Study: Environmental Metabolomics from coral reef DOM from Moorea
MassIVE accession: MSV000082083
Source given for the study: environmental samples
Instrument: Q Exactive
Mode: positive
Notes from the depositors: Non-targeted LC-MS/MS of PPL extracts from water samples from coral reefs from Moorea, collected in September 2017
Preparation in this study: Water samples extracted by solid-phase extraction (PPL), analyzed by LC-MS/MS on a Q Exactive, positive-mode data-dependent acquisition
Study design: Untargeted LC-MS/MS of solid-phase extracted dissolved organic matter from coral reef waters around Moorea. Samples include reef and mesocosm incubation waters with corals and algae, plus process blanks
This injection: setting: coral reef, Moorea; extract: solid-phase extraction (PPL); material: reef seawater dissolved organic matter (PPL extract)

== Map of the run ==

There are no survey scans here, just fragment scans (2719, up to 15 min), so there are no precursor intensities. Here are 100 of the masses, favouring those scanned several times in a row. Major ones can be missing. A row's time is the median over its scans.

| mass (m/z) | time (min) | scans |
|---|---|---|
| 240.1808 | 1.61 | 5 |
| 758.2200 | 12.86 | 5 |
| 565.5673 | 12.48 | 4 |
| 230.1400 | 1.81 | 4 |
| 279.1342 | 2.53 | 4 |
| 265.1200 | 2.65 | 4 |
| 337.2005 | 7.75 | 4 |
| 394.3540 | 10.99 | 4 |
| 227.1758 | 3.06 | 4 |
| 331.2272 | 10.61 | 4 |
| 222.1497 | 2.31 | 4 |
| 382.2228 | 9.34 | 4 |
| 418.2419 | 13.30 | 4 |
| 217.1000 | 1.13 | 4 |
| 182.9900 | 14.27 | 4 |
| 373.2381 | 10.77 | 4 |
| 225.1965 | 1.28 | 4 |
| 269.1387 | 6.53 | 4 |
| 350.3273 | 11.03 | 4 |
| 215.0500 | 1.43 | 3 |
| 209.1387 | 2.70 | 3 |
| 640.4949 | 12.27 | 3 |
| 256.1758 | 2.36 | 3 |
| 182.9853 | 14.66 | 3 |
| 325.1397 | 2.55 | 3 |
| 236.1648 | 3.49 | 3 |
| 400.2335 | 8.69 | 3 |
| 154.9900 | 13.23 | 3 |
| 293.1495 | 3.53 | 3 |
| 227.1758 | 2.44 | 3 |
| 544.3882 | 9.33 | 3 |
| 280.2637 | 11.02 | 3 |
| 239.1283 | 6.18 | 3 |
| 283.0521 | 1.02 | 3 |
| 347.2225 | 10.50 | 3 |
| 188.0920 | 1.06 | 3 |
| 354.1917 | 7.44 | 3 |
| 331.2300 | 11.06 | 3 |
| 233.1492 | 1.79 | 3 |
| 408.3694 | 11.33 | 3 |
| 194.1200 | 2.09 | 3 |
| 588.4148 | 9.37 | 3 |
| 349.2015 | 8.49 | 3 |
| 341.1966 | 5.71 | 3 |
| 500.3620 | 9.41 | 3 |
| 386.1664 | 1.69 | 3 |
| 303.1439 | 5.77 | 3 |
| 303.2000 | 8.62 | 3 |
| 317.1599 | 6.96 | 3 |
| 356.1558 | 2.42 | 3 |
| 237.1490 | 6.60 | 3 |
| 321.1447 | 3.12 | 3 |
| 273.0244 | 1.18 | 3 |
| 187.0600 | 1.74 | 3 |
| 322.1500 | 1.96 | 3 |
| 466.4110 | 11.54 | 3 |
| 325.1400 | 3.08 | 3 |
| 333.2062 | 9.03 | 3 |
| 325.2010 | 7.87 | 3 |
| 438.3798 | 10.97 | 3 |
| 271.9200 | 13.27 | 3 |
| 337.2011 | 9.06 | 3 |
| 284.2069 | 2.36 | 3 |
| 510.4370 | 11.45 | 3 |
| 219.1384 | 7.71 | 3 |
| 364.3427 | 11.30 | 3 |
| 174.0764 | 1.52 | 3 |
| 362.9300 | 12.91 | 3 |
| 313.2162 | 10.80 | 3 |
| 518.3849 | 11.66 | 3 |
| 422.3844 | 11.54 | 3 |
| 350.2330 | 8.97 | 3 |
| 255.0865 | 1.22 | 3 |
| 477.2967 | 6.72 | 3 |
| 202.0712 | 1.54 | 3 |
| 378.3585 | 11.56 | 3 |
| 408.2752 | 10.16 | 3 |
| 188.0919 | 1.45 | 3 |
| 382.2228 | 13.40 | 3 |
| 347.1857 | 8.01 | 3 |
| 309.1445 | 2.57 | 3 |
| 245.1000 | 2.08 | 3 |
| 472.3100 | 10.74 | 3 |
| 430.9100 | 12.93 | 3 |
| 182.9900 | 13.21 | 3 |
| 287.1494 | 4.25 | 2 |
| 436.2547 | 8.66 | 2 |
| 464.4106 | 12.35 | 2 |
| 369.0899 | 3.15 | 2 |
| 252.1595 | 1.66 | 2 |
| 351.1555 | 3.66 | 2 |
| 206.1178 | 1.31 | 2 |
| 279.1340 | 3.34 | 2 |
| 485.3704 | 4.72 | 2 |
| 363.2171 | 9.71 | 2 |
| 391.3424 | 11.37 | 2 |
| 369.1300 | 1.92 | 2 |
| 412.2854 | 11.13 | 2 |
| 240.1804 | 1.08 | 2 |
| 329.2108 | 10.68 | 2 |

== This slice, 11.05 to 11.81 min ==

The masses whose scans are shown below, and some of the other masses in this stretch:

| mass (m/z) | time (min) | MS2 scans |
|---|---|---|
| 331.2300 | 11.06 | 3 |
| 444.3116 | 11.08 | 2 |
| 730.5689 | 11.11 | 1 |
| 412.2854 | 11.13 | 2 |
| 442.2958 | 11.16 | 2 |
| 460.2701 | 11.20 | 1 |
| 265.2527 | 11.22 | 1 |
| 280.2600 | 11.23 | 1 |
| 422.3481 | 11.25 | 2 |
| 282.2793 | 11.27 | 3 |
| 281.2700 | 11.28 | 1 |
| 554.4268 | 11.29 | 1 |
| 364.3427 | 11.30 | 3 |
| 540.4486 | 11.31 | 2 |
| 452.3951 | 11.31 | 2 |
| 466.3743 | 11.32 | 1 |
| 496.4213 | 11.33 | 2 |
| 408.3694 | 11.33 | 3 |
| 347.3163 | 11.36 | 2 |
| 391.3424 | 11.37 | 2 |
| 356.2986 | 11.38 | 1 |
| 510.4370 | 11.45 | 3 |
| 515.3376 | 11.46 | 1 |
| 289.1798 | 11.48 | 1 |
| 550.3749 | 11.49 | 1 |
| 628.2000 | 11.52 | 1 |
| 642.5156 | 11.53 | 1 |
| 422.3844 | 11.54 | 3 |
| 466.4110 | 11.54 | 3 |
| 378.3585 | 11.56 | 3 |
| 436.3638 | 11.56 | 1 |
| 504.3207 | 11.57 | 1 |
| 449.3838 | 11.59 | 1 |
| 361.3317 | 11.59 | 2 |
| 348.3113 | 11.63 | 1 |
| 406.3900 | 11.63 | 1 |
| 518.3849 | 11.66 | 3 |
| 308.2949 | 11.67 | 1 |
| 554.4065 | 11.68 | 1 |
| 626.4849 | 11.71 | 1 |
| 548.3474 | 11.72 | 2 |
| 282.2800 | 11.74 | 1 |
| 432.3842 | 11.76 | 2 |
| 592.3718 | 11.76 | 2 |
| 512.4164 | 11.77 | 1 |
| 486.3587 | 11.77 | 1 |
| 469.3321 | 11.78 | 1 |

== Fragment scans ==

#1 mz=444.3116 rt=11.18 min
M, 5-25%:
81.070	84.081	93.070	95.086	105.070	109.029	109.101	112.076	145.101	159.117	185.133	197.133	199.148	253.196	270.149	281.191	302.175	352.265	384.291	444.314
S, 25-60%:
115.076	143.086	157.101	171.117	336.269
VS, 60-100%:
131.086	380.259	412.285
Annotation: Ion formula C27H42NO4+; adduct and structure open. Estimated probability 1.00.
Peak assignments:
  444.314: C27H42NO4+ (precursor)
  412.285: C26H38NO3+
  384.291: C25H38NO2+
  380.259: C25H34NO2+
  352.265: C24H34NO+
  336.269: C24H34N+
  302.175: C18H24NO3+
  281.191: C20H25O+
  270.149: C17H20NO2+
  253.196: C19H25+
  199.148: C15H19+
  197.133: C15H17+
  185.133: C14H17+
  171.117: C13H15+
  159.117: C12H15+
  157.101: C12H13+
  145.101: C11H13+
  143.086: C11H11+
  131.086: C10H11+
  115.076: C6H11O2+
  112.076: C6H10NO+
  109.101: C8H13+
  109.029: C6H5O2+
  105.070: C8H9+
  95.086: C7H11+
  93.070: C7H9+
  84.081: C5H10N+
  81.070: C6H9+

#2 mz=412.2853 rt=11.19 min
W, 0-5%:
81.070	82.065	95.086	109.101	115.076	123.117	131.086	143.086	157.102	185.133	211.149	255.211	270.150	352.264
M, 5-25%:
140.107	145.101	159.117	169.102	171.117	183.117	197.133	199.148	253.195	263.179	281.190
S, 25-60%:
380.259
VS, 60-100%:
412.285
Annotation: Ion formula C26H38NO3+; adduct and structure open. Estimated probability 0.98.
Peak assignments:
  412.285: C26H38NO3+ (precursor)
  380.259: C25H34NO2+
  352.264: C24H34NO+
  281.190: C20H25O+
  270.150: C17H20NO2+
  263.179: C20H23+
  255.211: C19H27+
  253.195: C19H25+
  211.149: C16H19+
  199.148: C15H19+
  197.133: C15H17+
  185.133: C14H17+
  183.117: C14H15+
  171.117: C13H15+
  169.102: C13H13+
  159.117: C12H15+
  157.102: C12H13+
  145.101: C11H13+
  143.086: C11H11+
  140.107: C8H14NO+
  131.086: C10H11+
  123.117: C9H15+
  115.076: C6H11O2+
  109.101: C8H13+
  95.086: C7H11+
  82.065: C5H8N+
  81.070: C6H9+

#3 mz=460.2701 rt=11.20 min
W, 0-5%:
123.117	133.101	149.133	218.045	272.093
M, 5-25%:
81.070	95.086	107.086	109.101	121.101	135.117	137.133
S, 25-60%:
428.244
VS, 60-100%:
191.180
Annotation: Ion formula probably C26H38NO6+. Estimated probability 0.68.
Peak assignments:
  428.244: C25H34NO5+
  272.093: C15H14NO4+
  218.045: C11H8NO4+
  191.180: C14H23+
  149.133: C11H17+
  137.133: C10H17+
  135.117: C10H15+
  133.101: C10H13+
  123.117: C9H15+
  121.101: C9H13+
  109.101: C8H13+
  107.086: C8H11+
  95.086: C7H11+
  81.070: C6H9+

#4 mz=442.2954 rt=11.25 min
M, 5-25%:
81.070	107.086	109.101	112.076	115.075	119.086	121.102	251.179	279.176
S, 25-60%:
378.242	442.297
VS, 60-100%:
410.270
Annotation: Ion formula C27H40NO4+; adduct and structure open. Estimated probability 1.00.
Peak assignments:
  442.297: C27H40NO4+ (precursor)
  410.270: C26H36NO3+
  378.242: C25H32NO2+
  251.179: C19H23+
  121.102: C9H13+
  119.086: C9H11+
  115.075: C6H11O2+
  112.076: C6H10NO+
  109.101: C8H13+
  107.086: C8H11+
  81.070: C6H9+

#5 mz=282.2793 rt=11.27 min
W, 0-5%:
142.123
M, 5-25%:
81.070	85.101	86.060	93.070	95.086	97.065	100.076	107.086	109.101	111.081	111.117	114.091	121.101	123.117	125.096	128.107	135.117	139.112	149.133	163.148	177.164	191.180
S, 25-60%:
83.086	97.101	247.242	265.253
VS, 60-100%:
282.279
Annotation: Ion formula C18H36NO+; adduct and structure open. Estimated probability 1.00. Class: Fatty Acyls.
Peak assignments:
  282.279: C18H36NO+ (precursor)
  265.253: C18H33O+
  247.242: C18H31+
  149.133: C11H17+
  142.123: C8H16NO+
  139.112: C9H15O+
  135.117: C10H15+
  128.107: C7H14NO+
  125.096: C8H13O+
  123.117: C9H15+
  121.101: C9H13+
  114.091: C6H12NO+
  111.117: C8H15+
  111.081: C7H11O+
  109.101: C8H13+
  107.086: C8H11+
  100.076: C5H10NO+
  97.101: C7H13+
  97.065: C6H9O+
  95.086: C7H11+
  93.070: C7H9+
  86.060: C4H8NO+
  85.101: C6H13+
  83.086: C6H11+
  81.070: C6H9+

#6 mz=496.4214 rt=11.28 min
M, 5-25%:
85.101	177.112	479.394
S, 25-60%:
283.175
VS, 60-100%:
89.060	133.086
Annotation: Ion C26H58NO7+, likely [M+NH4]+ of C26H54O7; structure open. Estimated probability 0.91. Class: Organooxygen compounds.
Peak assignments:
  479.394: C26H55O7+
  283.175: C12H27O7+
  85.101: C6H13+

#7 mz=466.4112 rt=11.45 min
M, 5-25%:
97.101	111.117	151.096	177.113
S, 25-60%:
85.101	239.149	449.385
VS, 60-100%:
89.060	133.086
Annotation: [M+NH4]+ of C25H52O6; a weak lead is CCCCCCCCCCCCCCCOCCOCCOCCOCCOCCO or something close to it. Estimated probability 0.53.
Peak assignments:
  449.385: C25H53O6+
  239.149: C10H23O6+
  151.096: C6H15O4+
  111.117: C8H15+
  97.101: C7H13+
  85.101: C6H13+

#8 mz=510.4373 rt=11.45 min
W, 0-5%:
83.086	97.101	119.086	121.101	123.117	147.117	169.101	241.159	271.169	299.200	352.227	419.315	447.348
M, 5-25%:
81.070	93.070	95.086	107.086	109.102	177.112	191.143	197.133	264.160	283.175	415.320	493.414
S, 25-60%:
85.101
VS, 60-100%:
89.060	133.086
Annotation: Ion C27H60NO7+, likely [M+NH4]+ of C27H56O7; structure open. Estimated probability 0.96.
Peak assignments:
  283.175: C12H27O7+
  197.133: C15H17+
  191.143: C13H19O+
  169.101: C13H13+
  147.117: C11H15+
  123.117: C9H15+
  121.101: C9H13+
  119.086: C9H11+
  109.102: C8H13+
  107.086: C8H11+
  97.101: C7H13+
  95.086: C7H11+
  93.070: C7H9+
  85.101: C6H13+
  83.086: C6H11+
  81.070: C6H9+
Structure candidates for C27H56O7 [M+NH4]+, most likely first:
  CCCCCCCCCCCCCCCOCCOCCOCCOCCOCCOCCO 0.52
  none of these 0.48

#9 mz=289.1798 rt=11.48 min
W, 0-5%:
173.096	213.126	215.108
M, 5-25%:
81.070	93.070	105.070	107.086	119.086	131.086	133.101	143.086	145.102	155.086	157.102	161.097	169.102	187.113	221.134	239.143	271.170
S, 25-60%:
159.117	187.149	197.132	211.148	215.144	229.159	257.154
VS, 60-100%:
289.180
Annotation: Ion formula C18H25O3+; adduct and structure open. Estimated probability 1.00.
Peak assignments:
  289.180: C18H25O3+ (precursor)
  271.170: C18H23O2+
  257.154: C17H21O2+
  239.143: C17H19O+
  229.159: C16H21O+
  221.134: C17H17+
  215.144: C15H19O+
  211.148: C16H19+
  197.132: C15H17+
  187.149: C14H19+
  187.113: C13H15O+
  173.096: C12H13O+
  169.102: C13H13+
  161.097: C11H13O+
  159.117: C12H15+
  157.102: C12H13+
  155.086: C12H11+
  145.102: C11H13+
  143.086: C11H11+
  133.101: C10H13+
  131.086: C10H11+
  119.086: C9H11+
  107.086: C8H11+
  105.070: C8H9+
  93.070: C7H9+
  81.070: C6H9+

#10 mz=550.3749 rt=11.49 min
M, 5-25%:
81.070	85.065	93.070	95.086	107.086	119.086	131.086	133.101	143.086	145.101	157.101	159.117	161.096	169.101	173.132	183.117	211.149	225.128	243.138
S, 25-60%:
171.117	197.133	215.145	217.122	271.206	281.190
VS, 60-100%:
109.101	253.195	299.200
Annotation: Ion formula probably C31H52NO7+. Estimated probability 0.57.
Peak assignments:
  299.200: C20H27O2+
  281.190: C20H25O+
  271.206: C19H27O+
  253.195: C19H25+
  243.138: C16H19O2+
  225.128: C16H17O+
  217.122: C14H17O2+
  211.149: C16H19+
  197.133: C15H17+
  183.117: C14H15+
  173.132: C13H17+
  171.117: C13H15+
  169.101: C13H13+
  161.096: C11H13O+
  159.117: C12H15+
  157.101: C12H13+
  145.101: C11H13+
  143.086: C11H11+
  133.101: C10H13+
  131.086: C10H11+
  119.086: C9H11+
  109.101: C8H13+
  107.086: C8H11+
  95.086: C7H11+
  93.070: C7H9+
  85.065: C5H9O+
  81.070: C6H9+

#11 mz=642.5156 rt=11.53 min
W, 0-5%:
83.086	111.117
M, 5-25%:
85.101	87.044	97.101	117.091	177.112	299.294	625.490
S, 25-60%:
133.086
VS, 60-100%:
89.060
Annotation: [M+NH4]+ of C33H68O10; a weak lead is CCCCCCCCCCCCCCCOCCOCCOCCOCCOCCOCCOCCOCCOCCO or something close to it. Estimated probability 0.52.
Peak assignments:
  625.490: C33H69O10+
  299.294: C19H39O2+
  177.112: C8H17O4+
  133.086: C6H13O3+
  117.091: C6H13O2+
  111.117: C8H15+
  97.101: C7H13+
  89.060: C4H9O2+
  87.044: C4H7O2+
  85.101: C6H13+
  83.086: C6H11+

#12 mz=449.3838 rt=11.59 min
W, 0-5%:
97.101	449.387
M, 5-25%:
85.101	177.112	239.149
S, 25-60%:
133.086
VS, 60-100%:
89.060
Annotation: Elutes with scan 7, and together they fit one molecule, C25H52O6, as [M+NH4]+ there and [M+H]+ here. The ion is then C25H53O6+.
Peak assignments:
  449.387: C25H53O6+ (precursor)
  239.149: C10H23O6+
  97.101: C7H13+
  85.101: C6H13+

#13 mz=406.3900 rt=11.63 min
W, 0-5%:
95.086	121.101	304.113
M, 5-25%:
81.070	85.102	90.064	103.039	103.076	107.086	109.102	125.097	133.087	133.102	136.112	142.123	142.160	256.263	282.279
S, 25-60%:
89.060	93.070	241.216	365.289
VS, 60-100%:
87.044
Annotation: By mass alone: 142.123 C8H16NO+, 136.112 C9H14N+, 133.102 C10H13+, 133.087 C6H13O3+, 125.097 C8H13O+, 109.102 C8H13+, 107.086 C8H11+, 103.076 C5H11O2+, 103.039 C4H7O3+, 93.070 C7H9+, 89.060 C4H9O2+, 87.044 C4H7O2+, 85.102 C6H13+, 81.070 C6H9+. Often a marker: 133.087 (polyethylene glycol unit), 89.060 (polyethylene glycol unit); isomers are possible. No confident formula. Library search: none.

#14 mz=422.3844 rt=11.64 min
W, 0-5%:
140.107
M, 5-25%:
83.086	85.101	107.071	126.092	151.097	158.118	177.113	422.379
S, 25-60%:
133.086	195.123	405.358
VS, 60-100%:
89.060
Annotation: Ion formula C23H52NO5+; adduct and structure open. Estimated probability 1.00.
Peak assignments:
  405.358: C23H49O5+
  195.123: C8H19O5+
  158.118: C8H16NO2+
  151.097: C6H15O4+
  107.071: C4H11O3+
  85.101: C6H13+
  83.086: C6H11+

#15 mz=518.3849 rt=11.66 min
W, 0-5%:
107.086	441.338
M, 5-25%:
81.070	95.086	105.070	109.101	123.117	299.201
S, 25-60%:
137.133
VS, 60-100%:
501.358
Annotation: Ion C31H52NO5+, likely [M+NH4]+ of C31H48O5; structure open. Estimated probability 0.99.
Peak assignments:
  501.358: C31H49O5+
  441.338: C29H45O3+
  299.201: C20H27O2+
  137.133: C10H17+
  123.117: C9H15+
  109.101: C8H13+
  107.086: C8H11+
  105.070: C8H9+
  95.086: C7H11+
  81.070: C6H9+

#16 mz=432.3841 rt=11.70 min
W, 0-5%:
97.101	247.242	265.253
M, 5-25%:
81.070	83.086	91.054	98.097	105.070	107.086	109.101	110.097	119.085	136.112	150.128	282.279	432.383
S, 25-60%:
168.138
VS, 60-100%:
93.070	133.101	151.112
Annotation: Ion C28H50NO2+, likely [M+H]+ of C28H49NO2; structure open. Estimated probability 0.77.
Peak assignments:
  432.383: C28H50NO2+ (precursor)
  282.279: C18H36NO+
  265.253: C18H33O+
  247.242: C18H31+
  168.138: C10H18NO+
  151.112: C10H15O+
  150.128: C10H16N+
  136.112: C9H14N+
  133.101: C10H13+
  119.085: C9H11+
  110.097: C7H12N+
  109.101: C8H13+
  107.086: C8H11+
  105.070: C8H9+
  98.097: C6H12N+
  97.101: C7H13+
  93.070: C7H9+
  91.054: C7H7+
  83.086: C6H11+
  81.070: C6H9+

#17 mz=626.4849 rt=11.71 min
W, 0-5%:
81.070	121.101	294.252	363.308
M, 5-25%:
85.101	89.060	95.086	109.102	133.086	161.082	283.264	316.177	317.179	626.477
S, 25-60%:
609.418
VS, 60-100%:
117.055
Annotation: Ion C32H68NO10+, likely [M+NH4]+ of C32H64O10; structure open. Estimated probability 0.95.
Peak assignments:
  316.177: C15H26NO6+
  283.264: C18H35O2+
  161.082: C7H13O4+
  133.086: C6H13O3+
  121.101: C9H13+
  117.055: C5H9O3+
  109.102: C8H13+
  95.086: C7H11+
  89.060: C4H9O2+
  85.101: C6H13+
  81.070: C6H9+
Structure candidates for C32H64O10 [M+NH4]+, most likely first:
  CCCCCCCCCCCCCCCOCCOCCOCCOCCOCCOCCOCCOCC(=O)OC 0.14
  none of these 0.86

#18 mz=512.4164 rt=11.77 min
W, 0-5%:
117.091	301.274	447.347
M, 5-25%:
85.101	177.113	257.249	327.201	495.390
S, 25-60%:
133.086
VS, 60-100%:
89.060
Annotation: Ion formula C26H58NO8+; adduct and structure open. Estimated probability 0.99.
Peak assignments:
  495.390: C26H55O8+
  327.201: C14H31O8+
  177.113: C8H17O4+
  133.086: C6H13O3+
  117.091: C6H13O2+
  89.060: C4H9O2+
  85.101: C6H13+

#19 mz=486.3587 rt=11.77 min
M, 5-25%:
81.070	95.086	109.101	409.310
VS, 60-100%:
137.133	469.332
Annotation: Ion formula C30H48NO4+; adduct and structure open. Estimated probability 1.00.
Peak assignments:
  469.332: C30H45O4+
  409.310: C28H41O2+
  137.133: C10H17+
  109.101: C8H13+
  95.086: C7H11+
  81.070: C6H9+

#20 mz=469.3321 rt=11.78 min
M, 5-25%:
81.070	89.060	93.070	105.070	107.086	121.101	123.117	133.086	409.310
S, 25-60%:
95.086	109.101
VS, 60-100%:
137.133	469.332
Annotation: Ion formula C30H45O4+; adduct and structure open. Estimated probability 1.00.
Peak assignments:
  469.332: C30H45O4+ (precursor)
  409.310: C28H41O2+
  137.133: C10H17+
  123.117: C9H15+
  121.101: C9H13+
  109.101: C8H13+
  107.086: C8H11+
  105.070: C8H9+
  95.086: C7H11+
  93.070: C7H9+
  81.070: C6H9+

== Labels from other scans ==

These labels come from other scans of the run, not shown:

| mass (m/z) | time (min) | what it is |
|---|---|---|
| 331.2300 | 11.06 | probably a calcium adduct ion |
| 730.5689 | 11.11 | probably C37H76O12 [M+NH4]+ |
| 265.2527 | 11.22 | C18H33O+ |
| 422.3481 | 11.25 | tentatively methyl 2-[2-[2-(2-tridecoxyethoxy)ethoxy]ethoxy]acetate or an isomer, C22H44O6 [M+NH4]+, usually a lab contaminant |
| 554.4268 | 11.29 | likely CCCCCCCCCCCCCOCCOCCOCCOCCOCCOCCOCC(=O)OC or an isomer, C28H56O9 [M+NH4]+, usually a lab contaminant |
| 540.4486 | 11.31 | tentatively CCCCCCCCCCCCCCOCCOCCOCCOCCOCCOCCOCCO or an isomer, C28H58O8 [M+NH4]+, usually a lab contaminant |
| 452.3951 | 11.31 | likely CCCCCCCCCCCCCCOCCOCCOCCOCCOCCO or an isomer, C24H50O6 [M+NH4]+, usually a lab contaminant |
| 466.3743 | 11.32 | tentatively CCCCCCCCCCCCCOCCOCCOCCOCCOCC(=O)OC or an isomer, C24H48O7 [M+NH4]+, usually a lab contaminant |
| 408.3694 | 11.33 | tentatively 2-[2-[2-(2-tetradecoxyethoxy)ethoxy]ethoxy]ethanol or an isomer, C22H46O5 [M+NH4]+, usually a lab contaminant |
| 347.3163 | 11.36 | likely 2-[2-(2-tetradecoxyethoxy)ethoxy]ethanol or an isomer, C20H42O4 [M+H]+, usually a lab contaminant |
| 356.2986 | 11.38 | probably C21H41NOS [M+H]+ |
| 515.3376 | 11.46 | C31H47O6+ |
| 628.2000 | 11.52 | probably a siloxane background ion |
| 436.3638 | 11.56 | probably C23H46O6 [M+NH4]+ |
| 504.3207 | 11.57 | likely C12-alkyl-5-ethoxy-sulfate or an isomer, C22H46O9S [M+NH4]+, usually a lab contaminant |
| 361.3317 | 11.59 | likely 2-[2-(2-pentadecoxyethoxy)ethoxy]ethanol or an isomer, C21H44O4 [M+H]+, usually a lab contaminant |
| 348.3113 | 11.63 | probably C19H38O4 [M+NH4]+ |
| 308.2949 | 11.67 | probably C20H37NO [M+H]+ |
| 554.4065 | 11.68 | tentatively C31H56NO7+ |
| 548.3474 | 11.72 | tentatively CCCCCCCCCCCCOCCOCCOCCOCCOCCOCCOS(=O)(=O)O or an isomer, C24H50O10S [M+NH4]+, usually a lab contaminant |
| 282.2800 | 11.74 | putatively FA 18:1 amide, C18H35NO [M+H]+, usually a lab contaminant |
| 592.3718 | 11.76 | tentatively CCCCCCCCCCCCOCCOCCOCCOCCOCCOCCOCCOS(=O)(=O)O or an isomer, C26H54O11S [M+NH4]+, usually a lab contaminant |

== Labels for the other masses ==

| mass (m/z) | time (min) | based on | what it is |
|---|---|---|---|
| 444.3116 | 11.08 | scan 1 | C27H42NO4+ |
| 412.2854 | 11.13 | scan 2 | C26H38NO3+ |
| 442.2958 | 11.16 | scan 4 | C27H40NO4+ |
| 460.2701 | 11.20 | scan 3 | tentatively C26H38NO6+ |
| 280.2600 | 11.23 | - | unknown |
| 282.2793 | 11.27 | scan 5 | C18H36NO+ |
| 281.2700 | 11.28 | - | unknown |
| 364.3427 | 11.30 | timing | probably [M+NH4]+ of the molecule that gives 347.3163 (likely 2-[2-(2-tetradecoxyethoxy)ethoxy]ethanol or an isomer), usually a lab contaminant |
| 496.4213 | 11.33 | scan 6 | probably C26H54O7 [M+NH4]+, in a PEG-type series, so probably a contaminant |
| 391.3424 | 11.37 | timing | probably [M+H]+ of the molecule that gives 408.3694 (C22H46O5), usually a lab contaminant |
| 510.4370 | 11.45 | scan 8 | probably C27H56O7 [M+NH4]+, in a PEG-type series, so probably a contaminant |
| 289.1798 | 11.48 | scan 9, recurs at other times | C18H25O3+ (perhaps background, or a peak's tail) |
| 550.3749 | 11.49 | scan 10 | tentatively C31H52NO7+ |
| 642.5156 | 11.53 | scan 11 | tentatively CCCCCCCCCCCCCCCOCCOCCOCCOCCOCCOCCOCCOCCOCCO or an isomer, C33H68O10 [M+NH4]+, usually a lab contaminant |
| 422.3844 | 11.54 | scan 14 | C23H52NO5+, in a PEG-type series, so probably a contaminant |
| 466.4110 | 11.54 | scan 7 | tentatively CCCCCCCCCCCCCCCOCCOCCOCCOCCOCCO or an isomer, C25H52O6 [M+NH4]+, usually a lab contaminant |
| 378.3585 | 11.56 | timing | probably [M+NH4]+ of the molecule that gives 361.3317 (likely 2-[2-(2-pentadecoxyethoxy)ethoxy]ethanol or an isomer), usually a lab contaminant |
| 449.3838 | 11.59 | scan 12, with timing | probably [M+H]+ of the molecule that gives 466.4110 (tentatively CCCCCCCCCCCCCCCOCCOCCOCCOCCOCCO or an isomer), usually a lab contaminant |
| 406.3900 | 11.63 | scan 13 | unknown |
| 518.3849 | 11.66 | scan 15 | probably C31H48O5 [M+NH4]+ |
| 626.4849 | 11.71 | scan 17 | probably C32H64O10 [M+NH4]+ |
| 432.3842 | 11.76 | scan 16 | probably C28H49NO2 [M+H]+ |
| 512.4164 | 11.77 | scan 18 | C26H58NO8+ |
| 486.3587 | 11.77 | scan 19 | C30H48NO4+ |
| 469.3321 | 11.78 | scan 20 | C30H45O4+ |

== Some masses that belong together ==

- At 11.33 min, 2 masses probably come from one molecule, tentatively 2-[2-[2-(2-tetradecoxyethoxy)ethoxy]ethoxy]ethanol or an isomer (C22H46O5), usually a lab contaminant: 408.3694 [M+NH4]+ and 391.3424 [M+H]+.
- At 11.36 min, 2 masses probably come from one molecule, likely 2-[2-(2-tetradecoxyethoxy)ethoxy]ethanol or an isomer (C20H42O4), usually a lab contaminant: 347.3163 [M+H]+ and 364.3427 [M+NH4]+.
- At 11.54 min, 2 masses probably come from one molecule, tentatively CCCCCCCCCCCCCCCOCCOCCOCCOCCOCCO or an isomer (C25H52O6), usually a lab contaminant: 466.4110 [M+NH4]+ and 449.3838 [M+H]+.
- At 11.59 min, 2 masses probably come from one molecule, likely 2-[2-(2-pentadecoxyethoxy)ethoxy]ethanol or an isomer (C21H44O4), usually a lab contaminant: 361.3317 [M+H]+ and 378.3585 [M+NH4]+.